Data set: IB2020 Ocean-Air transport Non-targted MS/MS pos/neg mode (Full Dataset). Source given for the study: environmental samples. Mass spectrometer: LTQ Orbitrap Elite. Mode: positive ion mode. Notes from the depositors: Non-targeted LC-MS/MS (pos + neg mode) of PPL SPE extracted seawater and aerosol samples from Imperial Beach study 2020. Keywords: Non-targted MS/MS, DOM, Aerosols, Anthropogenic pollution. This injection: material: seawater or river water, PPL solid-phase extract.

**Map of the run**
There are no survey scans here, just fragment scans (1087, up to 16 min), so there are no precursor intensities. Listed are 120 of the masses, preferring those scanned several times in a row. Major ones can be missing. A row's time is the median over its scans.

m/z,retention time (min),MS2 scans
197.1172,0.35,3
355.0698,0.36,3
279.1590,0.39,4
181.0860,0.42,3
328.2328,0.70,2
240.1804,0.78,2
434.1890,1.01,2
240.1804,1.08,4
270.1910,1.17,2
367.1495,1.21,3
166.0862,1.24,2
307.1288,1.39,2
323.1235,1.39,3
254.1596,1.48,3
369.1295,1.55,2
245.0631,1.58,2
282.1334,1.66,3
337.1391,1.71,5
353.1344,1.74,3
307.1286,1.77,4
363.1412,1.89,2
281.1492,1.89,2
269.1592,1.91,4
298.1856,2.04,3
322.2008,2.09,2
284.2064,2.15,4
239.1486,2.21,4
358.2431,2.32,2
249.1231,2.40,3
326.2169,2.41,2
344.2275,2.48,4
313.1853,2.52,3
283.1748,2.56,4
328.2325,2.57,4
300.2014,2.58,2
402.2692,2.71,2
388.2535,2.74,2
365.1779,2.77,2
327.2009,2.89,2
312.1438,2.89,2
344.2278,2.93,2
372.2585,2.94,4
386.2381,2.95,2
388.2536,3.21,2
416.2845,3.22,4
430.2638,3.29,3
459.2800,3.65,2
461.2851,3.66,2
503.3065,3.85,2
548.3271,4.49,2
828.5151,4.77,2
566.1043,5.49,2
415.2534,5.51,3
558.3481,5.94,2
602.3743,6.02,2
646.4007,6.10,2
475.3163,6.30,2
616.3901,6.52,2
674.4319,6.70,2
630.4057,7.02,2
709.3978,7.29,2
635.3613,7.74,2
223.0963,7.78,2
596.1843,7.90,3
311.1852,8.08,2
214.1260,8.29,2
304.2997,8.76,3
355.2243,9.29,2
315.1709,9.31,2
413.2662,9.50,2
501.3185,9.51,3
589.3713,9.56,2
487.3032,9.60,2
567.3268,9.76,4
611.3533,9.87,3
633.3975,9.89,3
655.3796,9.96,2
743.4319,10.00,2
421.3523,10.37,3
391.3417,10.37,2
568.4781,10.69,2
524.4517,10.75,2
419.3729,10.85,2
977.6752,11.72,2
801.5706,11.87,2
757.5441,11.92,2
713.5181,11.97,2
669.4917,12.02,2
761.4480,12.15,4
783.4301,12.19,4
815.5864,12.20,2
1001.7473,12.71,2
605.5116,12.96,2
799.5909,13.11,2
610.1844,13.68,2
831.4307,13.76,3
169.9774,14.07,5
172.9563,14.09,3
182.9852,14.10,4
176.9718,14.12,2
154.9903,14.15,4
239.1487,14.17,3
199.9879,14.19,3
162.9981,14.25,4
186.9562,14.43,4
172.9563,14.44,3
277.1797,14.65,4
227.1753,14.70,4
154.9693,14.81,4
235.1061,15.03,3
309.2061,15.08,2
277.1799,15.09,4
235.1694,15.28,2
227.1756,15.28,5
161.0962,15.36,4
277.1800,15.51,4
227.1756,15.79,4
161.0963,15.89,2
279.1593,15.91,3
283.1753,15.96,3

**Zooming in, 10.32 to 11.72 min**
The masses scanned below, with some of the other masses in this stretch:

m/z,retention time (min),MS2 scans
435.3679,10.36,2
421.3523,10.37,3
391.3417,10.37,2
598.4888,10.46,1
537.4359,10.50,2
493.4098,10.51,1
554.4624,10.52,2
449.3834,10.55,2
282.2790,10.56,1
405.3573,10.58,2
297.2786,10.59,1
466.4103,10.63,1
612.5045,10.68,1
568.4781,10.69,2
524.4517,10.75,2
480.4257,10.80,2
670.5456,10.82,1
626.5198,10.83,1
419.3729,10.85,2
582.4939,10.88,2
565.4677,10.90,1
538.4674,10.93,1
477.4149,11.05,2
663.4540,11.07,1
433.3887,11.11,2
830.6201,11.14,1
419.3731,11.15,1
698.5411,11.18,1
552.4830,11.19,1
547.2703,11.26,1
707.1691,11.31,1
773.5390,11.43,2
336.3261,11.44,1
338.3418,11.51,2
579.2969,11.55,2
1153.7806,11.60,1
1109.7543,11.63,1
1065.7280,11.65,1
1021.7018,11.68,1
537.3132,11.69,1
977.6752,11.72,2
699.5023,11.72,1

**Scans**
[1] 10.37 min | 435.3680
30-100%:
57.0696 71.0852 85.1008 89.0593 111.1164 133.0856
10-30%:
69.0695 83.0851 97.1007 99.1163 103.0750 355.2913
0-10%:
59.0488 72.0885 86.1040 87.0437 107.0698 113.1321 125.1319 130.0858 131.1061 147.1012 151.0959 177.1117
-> Tentatively CCCCCCCCCCCCCCOCCOCCOCCOCCOCCO or a related isomer (C24H50O6, [M+H]+). (p = 0.51). Class: Organooxygen compounds.
Peaks:
  57.0696 C4H9+
  59.0488 C3H7O+
  69.0695 C5H9+
  71.0852 C5H11+
  83.0851 C6H11+
  85.1008 C6H13+
  87.0437 C4H7O2+
  97.1007 C7H13+
  99.1163 C7H15+
  103.0750 C5H11O2+
  107.0698 C4H11O3+
  111.1164 C8H15+
  113.1321 C8H17+
  125.1319 C9H17+
  131.1061 C7H15O2+
  147.1012 C7H15O3+
  151.0959 C6H15O4+

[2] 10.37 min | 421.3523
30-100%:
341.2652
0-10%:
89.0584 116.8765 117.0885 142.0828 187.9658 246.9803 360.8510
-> Ion formula C23H49O6+; adduct and structure open. This scan alone may not settle the call.

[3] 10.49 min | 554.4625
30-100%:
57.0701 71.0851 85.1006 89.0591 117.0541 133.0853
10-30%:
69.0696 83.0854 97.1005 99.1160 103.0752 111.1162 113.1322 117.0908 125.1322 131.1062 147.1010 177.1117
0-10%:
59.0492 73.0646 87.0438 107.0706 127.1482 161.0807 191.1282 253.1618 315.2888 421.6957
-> C29H64NO8+; most likely C29H60O8 as [M+NH4]+. No structure assigned. (p = 0.97). Class: Organooxygen compounds.
Peaks:
  57.0701 C4H9+
  59.0492 C3H7O+
  69.0696 C5H9+
  71.0851 C5H11+
  73.0646 C4H9O+
  83.0854 C6H11+
  85.1006 C6H13+
  87.0438 C4H7O2+
  97.1005 C7H13+
  99.1160 C7H15+
  103.0752 C5H11O2+
  107.0706 C4H11O3+
  111.1162 C8H15+
  113.1322 C8H17+
  117.0541 C5H9O3+
  117.0908 C6H13O2+
  125.1322 C9H17+
  127.1482 C9H19+
  131.1062 C7H15O2+
  147.1010 C7H15O3+
  161.0807 C7H13O4+
Candidates for C29H60O8 [M+NH4]+, with the chance of each:
  CCCCCCCCCCCCOCC(C)OCC(C)OCC(C)OCCOCCOCCOCCO: 0.08
  CCCCCCCCCCCCCCCOCCOCCOCCOCCOCCOCCOCCO: 0.07
  CCCCCCCCCCCCCOCC(C)OCC(C)OCCOCCOCCOCCOCCO: 0.06
  CCCCCCCCCCCCCCOCC(C)OCCOCCOCCOCCOCCOCCO: 0.04
  not listed: 0.75

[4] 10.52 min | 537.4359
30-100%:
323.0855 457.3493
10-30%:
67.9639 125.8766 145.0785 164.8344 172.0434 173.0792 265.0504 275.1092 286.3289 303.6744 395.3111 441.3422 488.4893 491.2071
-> Appears at about the same time as scan 3, and the two masses fit one molecule, C29H60O8, as [M+NH4]+ there and [M+H]+ here. The ion is then C29H61O8+.

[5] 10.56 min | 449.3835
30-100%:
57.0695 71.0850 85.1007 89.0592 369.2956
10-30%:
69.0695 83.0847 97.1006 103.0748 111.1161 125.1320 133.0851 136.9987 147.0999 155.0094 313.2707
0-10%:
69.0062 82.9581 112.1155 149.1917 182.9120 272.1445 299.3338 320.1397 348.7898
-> Ion formula probably C25H53O6+. (p = 0.51).
Peaks:
  57.0695 C4H9+
  69.0695 C5H9+
  71.0850 C5H11+
  83.0847 C6H11+
  85.1007 C6H13+
  97.1006 C7H13+
  103.0748 C5H11O2+
  111.1161 C8H15+
  125.1320 C9H17+
Candidates for C25H52O6 [M+H]+, with the chance of each:
  CCCCCCCCCCCCCOCC(C)OCC(C)OCCOCCOCCO: 0.10
  CCCCCCCCCCCCOCC(C)OCC(C)OCC(C)OCCOCCO: 0.06
  not listed: 0.84

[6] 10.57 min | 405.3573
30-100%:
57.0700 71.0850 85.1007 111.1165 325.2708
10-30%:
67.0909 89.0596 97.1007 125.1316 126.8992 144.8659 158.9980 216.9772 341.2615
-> C23H49O5+; most likely C23H48O5 as [M+H]+. No structure assigned. This scan alone may not settle the call. (p = 0.75).
Peaks:
  57.0700 C4H9+
  71.0850 C5H11+
  85.1007 C6H13+
  97.1007 C7H13+
  111.1165 C8H15+
  125.1316 C9H17+

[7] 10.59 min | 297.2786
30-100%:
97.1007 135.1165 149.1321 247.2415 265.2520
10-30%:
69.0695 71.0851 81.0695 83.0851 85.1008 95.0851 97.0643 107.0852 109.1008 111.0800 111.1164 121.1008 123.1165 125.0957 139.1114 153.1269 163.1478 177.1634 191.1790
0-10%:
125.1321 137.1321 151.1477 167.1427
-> C19H37O2+; most likely C19H36O2 as [M+H]+. No structure assigned. (p = 0.84).
Peaks:
  69.0695 C5H9+
  71.0851 C5H11+
  81.0695 C6H9+
  83.0851 C6H11+
  85.1008 C6H13+
  95.0851 C7H11+
  97.0643 C6H9O+
  97.1007 C7H13+
  107.0852 C8H11+
  109.1008 C8H13+
  111.0800 C7H11O+
  111.1164 C8H15+
  121.1008 C9H13+
  123.1165 C9H15+
  125.0957 C8H13O+
  125.1321 C9H17+
  135.1165 C10H15+
  137.1321 C10H17+
  139.1114 C9H15O+
  149.1321 C11H17+
  151.1477 C11H19+
  153.1269 C10H17O+
  163.1478 C12H19+
  167.1427 C11H19O+
  247.2415 C18H31+
  265.2520 C18H33O+

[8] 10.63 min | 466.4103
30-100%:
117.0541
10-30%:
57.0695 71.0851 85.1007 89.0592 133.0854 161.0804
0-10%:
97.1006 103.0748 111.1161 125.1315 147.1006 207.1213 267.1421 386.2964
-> Ion formula probably C25H56NO6+. (p = 0.62).
Peaks:
  57.0695 C4H9+
  71.0851 C5H11+
  85.1007 C6H13+
  97.1006 C7H13+
  103.0748 C5H11O2+
  111.1161 C8H15+
  117.0541 C5H9O3+
  125.1315 C9H17+
  147.1006 C7H15O3+
  161.0804 C7H13O4+
  207.1213 C9H19O5+

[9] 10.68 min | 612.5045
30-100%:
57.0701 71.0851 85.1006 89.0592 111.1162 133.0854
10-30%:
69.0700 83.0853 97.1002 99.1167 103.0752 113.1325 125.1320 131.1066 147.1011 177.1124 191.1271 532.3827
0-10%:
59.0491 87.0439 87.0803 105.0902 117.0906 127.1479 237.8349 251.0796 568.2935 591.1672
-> C32H70NO9+; most likely C32H66O9 as [M+NH4]+. No structure assigned. (p = 0.97).
Peaks:
  57.0701 C4H9+
  59.0491 C3H7O+
  69.0700 C5H9+
  71.0851 C5H11+
  83.0853 C6H11+
  85.1006 C6H13+
  87.0439 C4H7O2+
  87.0803 C5H11O+
  97.1002 C7H13+
  99.1167 C7H15+
  103.0752 C5H11O2+
  105.0902 C5H13O2+
  111.1162 C8H15+
  113.1325 C8H17+
  117.0906 C6H13O2+
  125.1320 C9H17+
  127.1479 C9H19+
  131.1066 C7H15O2+
  147.1011 C7H15O3+
  191.1271 C9H19O4+
Candidates for C32H66O9 [M+NH4]+, with the chance of each:
  CCCCCCCCCCCCCOCC(C)OCC(C)OCC(C)OCCOCCOCCOCCOCCO: 0.16
  CCCCCCCCCCCCCOCCOCCOCCOCCOCCOCCOCCOCCOC(C)C: 0.10
  CCCCCCCCCCCCCCCCOCCOCCOCCOCCOCCOCCOCCOCCO: 0.06
  not listed: 0.68

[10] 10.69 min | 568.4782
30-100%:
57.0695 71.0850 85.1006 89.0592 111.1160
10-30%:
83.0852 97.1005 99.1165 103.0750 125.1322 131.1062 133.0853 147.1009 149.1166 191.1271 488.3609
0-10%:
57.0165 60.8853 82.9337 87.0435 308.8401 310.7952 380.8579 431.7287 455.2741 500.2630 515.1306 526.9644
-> C30H66NO8+; most likely C30H62O8 as [M+NH4]+. No structure assigned. (p = 0.93).
Peaks:
  57.0695 C4H9+
  71.0850 C5H11+
  83.0852 C6H11+
  85.1006 C6H13+
  87.0435 C4H7O2+
  97.1005 C7H13+
  99.1165 C7H15+
  103.0750 C5H11O2+
  111.1160 C8H15+
  125.1322 C9H17+
  131.1062 C7H15O2+
  147.1009 C7H15O3+
  149.1166 C7H17O3+
  191.1271 C9H19O4+
Candidates for C30H62O8 [M+NH4]+, with the chance of each:
  CCCCCCCCCCCCCOCC(C)OCC(C)OCC(C)OCCOCCOCCOCCO: 0.20
  CCCCCCCCCCCCCOCCOCCOCCOCCOCCOCCOCCOC(C)C: 0.05
  not listed: 0.75

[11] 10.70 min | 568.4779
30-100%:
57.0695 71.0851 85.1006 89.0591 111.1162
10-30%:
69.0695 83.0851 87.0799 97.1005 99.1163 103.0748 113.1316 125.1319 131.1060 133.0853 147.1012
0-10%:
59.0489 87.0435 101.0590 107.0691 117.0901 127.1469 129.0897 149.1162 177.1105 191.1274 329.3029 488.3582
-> C30H66NO8+; most likely C30H62O8 as [M+NH4]+. No structure assigned. (p = 0.97). Class: Organooxygen compounds.
Peaks:
  57.0695 C4H9+
  59.0489 C3H7O+
  69.0695 C5H9+
  71.0851 C5H11+
  83.0851 C6H11+
  85.1006 C6H13+
  87.0435 C4H7O2+
  87.0799 C5H11O+
  97.1005 C7H13+
  99.1163 C7H15+
  101.0590 C5H9O2+
  103.0748 C5H11O2+
  107.0691 C4H11O3+
  111.1162 C8H15+
  113.1316 C8H17+
  117.0901 C6H13O2+
  125.1319 C9H17+
  127.1469 C9H19+
  129.0897 C7H13O2+
  131.1060 C7H15O2+
  147.1012 C7H15O3+
  149.1162 C7H17O3+
  191.1274 C9H19O4+
Candidates for C30H62O8 [M+NH4]+, with the chance of each:
  CCCCCCCCCCCCCOCC(C)OCC(C)OCC(C)OCCOCCOCCOCCO: 0.20
  CCCCCCCCCCCCCOCCOCCOCCOCCOCCOCCOCCOC(C)C: 0.05
  not listed: 0.75

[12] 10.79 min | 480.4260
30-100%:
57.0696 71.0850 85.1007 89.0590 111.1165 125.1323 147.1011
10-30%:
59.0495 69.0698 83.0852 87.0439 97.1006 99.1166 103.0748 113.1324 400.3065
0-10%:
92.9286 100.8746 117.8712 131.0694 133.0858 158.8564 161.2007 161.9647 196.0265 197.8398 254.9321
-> Tentatively CCCCCCCCCCCCCOCC(C)OCC(C)OCC(C)OCCOCCO or a related isomer (C26H54O6, [M+NH4]+). (p = 0.51).
Peaks:
  57.0696 C4H9+
  59.0495 C3H7O+
  69.0698 C5H9+
  71.0850 C5H11+
  83.0852 C6H11+
  85.1007 C6H13+
  87.0439 C4H7O2+
  97.1006 C7H13+
  99.1166 C7H15+
  103.0748 C5H11O2+
  111.1165 C8H15+
  113.1324 C8H17+
  125.1323 C9H17+
  131.0694 C6H11O3+
  147.1011 C7H15O3+
Candidates for C26H54O6 [M+NH4]+, with the chance of each:
  CCCCCCCCCCCCCOCC(C)OCC(C)OCC(C)OCCOCCO: 0.35
  CCCCCCCCCCCCCCOCC(C)OCC(C)OCCOCCOCCO: 0.05
  not listed: 0.60

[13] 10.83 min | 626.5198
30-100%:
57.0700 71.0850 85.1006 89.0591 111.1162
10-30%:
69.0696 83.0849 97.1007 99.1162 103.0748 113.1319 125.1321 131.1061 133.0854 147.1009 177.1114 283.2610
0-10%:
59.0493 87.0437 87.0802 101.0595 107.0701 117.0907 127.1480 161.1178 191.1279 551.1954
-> C33H72NO9+; most likely C33H68O9 as [M+NH4]+. No structure assigned. (p = 0.98). Class: Organooxygen compounds.
Peaks:
  57.0700 C4H9+
  59.0493 C3H7O+
  69.0696 C5H9+
  71.0850 C5H11+
  83.0849 C6H11+
  85.1006 C6H13+
  87.0437 C4H7O2+
  87.0802 C5H11O+
  97.1007 C7H13+
  99.1162 C7H15+
  101.0595 C5H9O2+
  103.0748 C5H11O2+
  107.0701 C4H11O3+
  111.1162 C8H15+
  113.1319 C8H17+
  117.0907 C6H13O2+
  125.1321 C9H17+
  127.1480 C9H19+
  131.1061 C7H15O2+
  147.1009 C7H15O3+
  191.1279 C9H19O4+
Candidates for C33H68O9 [M+NH4]+, with the chance of each:
  CCCCCCCCCCCCCOCC(C)OCC(C)OCC(C)OCC(C)OCCOCCOCCOCCO: 0.22
  CCCCCCCCCCCCCCOCC(C)OCC(C)OCC(C)OCCOCCOCCOCCOCCO: 0.07
  CCCCCCCCCCCCOCC(C)OCC(C)OCC(C)OCC(C)OCC(C)OCCOCCOCCO: 0.04
  not listed: 0.67

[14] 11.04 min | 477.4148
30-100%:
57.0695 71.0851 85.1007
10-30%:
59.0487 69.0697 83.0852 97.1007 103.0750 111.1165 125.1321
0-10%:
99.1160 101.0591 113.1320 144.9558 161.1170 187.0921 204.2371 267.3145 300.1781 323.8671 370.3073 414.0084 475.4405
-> Ion formula probably C27H57O6+. (p = 0.53).
Peaks:
  57.0695 C4H9+
  59.0487 C3H7O+
  69.0697 C5H9+
  71.0851 C5H11+
  83.0852 C6H11+
  85.1007 C6H13+
  97.1007 C7H13+
  99.1160 C7H15+
  101.0591 C5H9O2+
  103.0750 C5H11O2+
  111.1165 C8H15+
  113.1320 C8H17+
  125.1321 C9H17+
  161.1170 C8H17O3+
Candidates for C27H56O6 [M+H]+, with the chance of each:
  CCCCCCCCCCCCCCOCC(C)OCC(C)OCC(C)OCCOCCO: 0.06
  CCCCCCCCCCCCOCC(C)OCC(C)OCC(C)OCC(C)OCC(C)O (in silico): 0.05
  CCCCCCCCCCCCCOCC(C)OCC(C)OCC(C)OCC(C)OCCO (in silico): 0.04
  not listed: 0.85

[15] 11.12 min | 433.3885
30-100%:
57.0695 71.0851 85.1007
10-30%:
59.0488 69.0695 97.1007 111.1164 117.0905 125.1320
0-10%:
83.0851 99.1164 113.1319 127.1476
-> C25H53O5+; most likely C25H52O5 as [M+H]+. No structure assigned. (p = 0.87). Class: Organooxygen compounds.
Peaks:
  57.0695 C4H9+
  59.0488 C3H7O+
  69.0695 C5H9+
  71.0851 C5H11+
  83.0851 C6H11+
  85.1007 C6H13+
  97.1007 C7H13+
  99.1164 C7H15+
  111.1164 C8H15+
  113.1319 C8H17+
  117.0905 C6H13O2+
  125.1320 C9H17+
  127.1476 C9H19+
Candidates for C25H52O5 [M+H]+, with the chance of each:
  CCCCCCCCCCCCCOCC(C)OCC(C)OCC(C)OCC(C)O (in silico): 0.16
  not listed: 0.84

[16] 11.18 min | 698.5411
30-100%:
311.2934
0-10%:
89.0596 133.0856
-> Tentatively CCCCCCCCCCCCCCCCCC(=O)OCCOCCOCCOCCOCCOCCOCCOCCOCCO or a related isomer (C36H72O11, [M+NH4]+). (p = 0.69). Class: Fatty Acyls. This scan alone may not settle the call.
Peaks:
  89.0596 C4H9O2+
  311.2934 C20H39O2+

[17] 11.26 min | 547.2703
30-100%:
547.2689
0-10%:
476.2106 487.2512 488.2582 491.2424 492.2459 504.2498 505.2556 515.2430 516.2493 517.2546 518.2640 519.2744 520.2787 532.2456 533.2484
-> Ion formula probably C34H35N4O3+. (p = 0.54).
Peaks:
  476.2106 C34H26N3+
  491.2424 C31H31N4O2+
  515.2430 C33H31N4O2+
  516.2493 C33H32N4O2+•
  518.2640 C33H34N4O2+•
  519.2744 C33H35N4O2+
  532.2456 C33H32N4O3+•
  547.2689 C34H35N4O3+ (precursor)
Candidates for C34H34N4O3 [M+H]+, with the chance of each:
  C=CC1=C(C)C2=NC1=CC1=NC(=CC3=C(C)C4=C(O)C5(OC)C(=O)CCC6C(=C5C4=N3)NC(=C2)C6C)C(CC)=C1C: 0.45
  not listed: 0.55

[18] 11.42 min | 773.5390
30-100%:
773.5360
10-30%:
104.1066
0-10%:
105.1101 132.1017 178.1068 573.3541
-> Ion formula C40H78NaO12+; adduct and structure open. Another ion of the same compound would help confirm this.

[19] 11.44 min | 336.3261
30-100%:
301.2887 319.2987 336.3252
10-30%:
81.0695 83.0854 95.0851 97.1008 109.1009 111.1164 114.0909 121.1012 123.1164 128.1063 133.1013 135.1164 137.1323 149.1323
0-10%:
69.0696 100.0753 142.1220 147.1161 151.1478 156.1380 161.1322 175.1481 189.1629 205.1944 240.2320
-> Ion formula C22H42NO+; adduct and structure open. (p = 0.99).
Peaks:
  69.0696 C5H9+
  81.0695 C6H9+
  83.0854 C6H11+
  95.0851 C7H11+
  97.1008 C7H13+
  100.0753 C5H10NO+
  109.1009 C8H13+
  111.1164 C8H15+
  114.0909 C6H12NO+
  121.1012 C9H13+
  123.1164 C9H15+
  128.1063 C7H14NO+
  135.1164 C10H15+
  137.1323 C10H17+
  142.1220 C8H16NO+
  147.1161 C11H15+
  149.1323 C11H17+
  151.1478 C11H19+
  156.1380 C9H18NO+
  161.1322 C12H17+
  175.1481 C13H19+
  205.1944 C15H25+
  240.2320 C15H30NO+
  301.2887 C22H37+
  319.2987 C22H39O+
  336.3252 C22H42NO+ (precursor)

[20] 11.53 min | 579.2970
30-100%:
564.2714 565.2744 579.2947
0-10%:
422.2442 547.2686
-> C35H39N4O4+; most likely C35H38N4O4 as [M+H]+. No structure assigned. (p = 0.73).
Peaks:
  547.2686 C34H35N4O3+
  564.2714 C34H36N4O4+•
  579.2947 C35H39N4O4+ (precursor)
Candidates for C35H38N4O4 [M+H]+, with the chance of each:
  CCC1=C(C)C2=NC1=CC1=C(C)C3=C(O)CC(=C4NC(=C(C)C5=NC(=C2)C(C(C)=O)=C5C)C(C)C4CCC(=O)OC)C3=N1: 0.14
  CCC(O)=C1C2=NC(=C1C)C=C1NC(=C3CC(=O)C4=C(C)C(=CC5=NC(=C2)C(C)=C5CC)N=C34)C(CCC(=O)OC)C1C: 0.09
  not listed: 0.77

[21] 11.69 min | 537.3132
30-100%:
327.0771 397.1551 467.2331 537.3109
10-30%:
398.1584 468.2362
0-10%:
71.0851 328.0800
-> C33H46O4P+; most likely C33H45O4P as [M+H]+. No structure assigned. (p = 0.77).
Peaks:
  71.0851 C5H11+
  327.0771 C18H16O4P+
  397.1551 C23H26O4P+
  467.2331 C28H36O4P+
  537.3109 C33H46O4P+ (precursor)
Candidates for C33H45O4P [M+H]+, with the chance of each:
  tris[4-(2-methylbutan-2-yl)phenyl] phosphate, CCC(C)(C)c1ccc(OP(=O)(Oc2ccc(C(C)(C)CC)cc2)Oc2ccc(C(C)(C)CC)cc2)cc1: 0.49
  tris[2-(2-methylbutan-2-yl)phenyl] phosphate, CCC(C)(C)c1ccccc1OP(=O)(Oc1ccccc1C(C)(C)CC)Oc1ccccc1C(C)(C)CC: 0.03
  tris(4-pentan-3-ylphenyl) phosphate, CCC(CC)c1ccc(OP(=O)(Oc2ccc(C(CC)CC)cc2)Oc2ccc(C(CC)CC)cc2)cc1: 0.03
  not listed: 0.45

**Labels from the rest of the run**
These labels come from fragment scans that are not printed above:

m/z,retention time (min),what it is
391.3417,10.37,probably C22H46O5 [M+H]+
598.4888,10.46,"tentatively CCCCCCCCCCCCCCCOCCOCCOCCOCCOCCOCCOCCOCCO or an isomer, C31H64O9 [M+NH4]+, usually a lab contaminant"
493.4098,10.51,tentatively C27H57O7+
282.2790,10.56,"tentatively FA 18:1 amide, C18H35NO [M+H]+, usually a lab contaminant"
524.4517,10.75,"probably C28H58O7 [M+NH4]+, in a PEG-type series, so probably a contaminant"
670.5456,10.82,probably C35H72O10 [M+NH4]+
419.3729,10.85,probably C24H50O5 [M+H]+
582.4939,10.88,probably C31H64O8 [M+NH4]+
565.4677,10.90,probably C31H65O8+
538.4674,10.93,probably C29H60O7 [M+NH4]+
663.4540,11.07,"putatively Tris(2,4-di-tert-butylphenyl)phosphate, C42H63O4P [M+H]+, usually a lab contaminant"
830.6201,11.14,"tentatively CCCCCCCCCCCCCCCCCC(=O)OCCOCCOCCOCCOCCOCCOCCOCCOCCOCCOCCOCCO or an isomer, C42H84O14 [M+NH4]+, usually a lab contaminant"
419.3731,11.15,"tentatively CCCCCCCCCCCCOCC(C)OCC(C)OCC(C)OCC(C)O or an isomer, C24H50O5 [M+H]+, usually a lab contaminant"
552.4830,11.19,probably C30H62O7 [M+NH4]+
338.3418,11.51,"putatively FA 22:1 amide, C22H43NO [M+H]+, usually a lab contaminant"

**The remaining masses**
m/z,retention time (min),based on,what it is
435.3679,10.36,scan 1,"tentatively CCCCCCCCCCCCCCOCCOCCOCCOCCOCCO or an isomer, C24H50O6 [M+H]+, usually a lab contaminant"
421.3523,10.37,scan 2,probably C23H49O6+
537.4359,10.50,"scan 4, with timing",probably [M+H]+ of the molecule that gives 554.4624 (C29H60O8)
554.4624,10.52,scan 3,probably C29H60O8 [M+NH4]+
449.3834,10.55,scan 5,tentatively C25H53O6+
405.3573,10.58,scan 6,probably C23H48O5 [M+H]+
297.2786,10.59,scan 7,probably C19H36O2 [M+H]+
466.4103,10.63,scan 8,tentatively C25H56NO6+
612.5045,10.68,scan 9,"probably C32H66O9 [M+NH4]+, in a PEG-type series, so probably a contaminant"
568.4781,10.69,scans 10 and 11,"probably C30H62O8 [M+NH4]+, in a PEG-type series, so probably a contaminant"
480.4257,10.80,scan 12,"tentatively CCCCCCCCCCCCCOCC(C)OCC(C)OCC(C)OCCOCCO or an isomer, C26H54O6 [M+NH4]+, usually a lab contaminant"
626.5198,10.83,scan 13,probably C33H68O9 [M+NH4]+
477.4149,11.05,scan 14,tentatively C27H57O6+
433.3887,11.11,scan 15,probably C25H52O5 [M+H]+
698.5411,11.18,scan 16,"tentatively CCCCCCCCCCCCCCCCCC(=O)OCCOCCOCCOCCOCCOCCOCCOCCOCCO or an isomer, C36H72O11 [M+NH4]+, usually a lab contaminant"
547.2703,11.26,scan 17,tentatively C34H35N4O3+
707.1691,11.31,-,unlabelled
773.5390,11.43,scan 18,probably C40H78NaO12+
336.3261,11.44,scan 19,C22H42NO+
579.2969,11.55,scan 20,probably C35H38N4O4 [M+H]+
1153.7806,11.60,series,"probably a PEG-type polymer or detergent, one of a series 44.026 Da apart in neutral mass"
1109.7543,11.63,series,"probably a PEG-type polymer or detergent, one of a series 44.026 Da apart in neutral mass"
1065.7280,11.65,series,"probably a PEG-type polymer or detergent, one of a series 44.026 Da apart in neutral mass"
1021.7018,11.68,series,"probably a PEG-type polymer or detergent, one of a series 44.026 Da apart in neutral mass"
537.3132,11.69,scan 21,probably C33H45O4P [M+H]+
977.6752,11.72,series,"probably a PEG-type polymer or detergent, one of a series 44.026 Da apart in neutral mass"
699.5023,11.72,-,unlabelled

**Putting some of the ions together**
- At 10.52 min, 2 masses probably come from one molecule, C29H60O8: 554.4624 [M+NH4]+ and 537.4359 [M+H]+.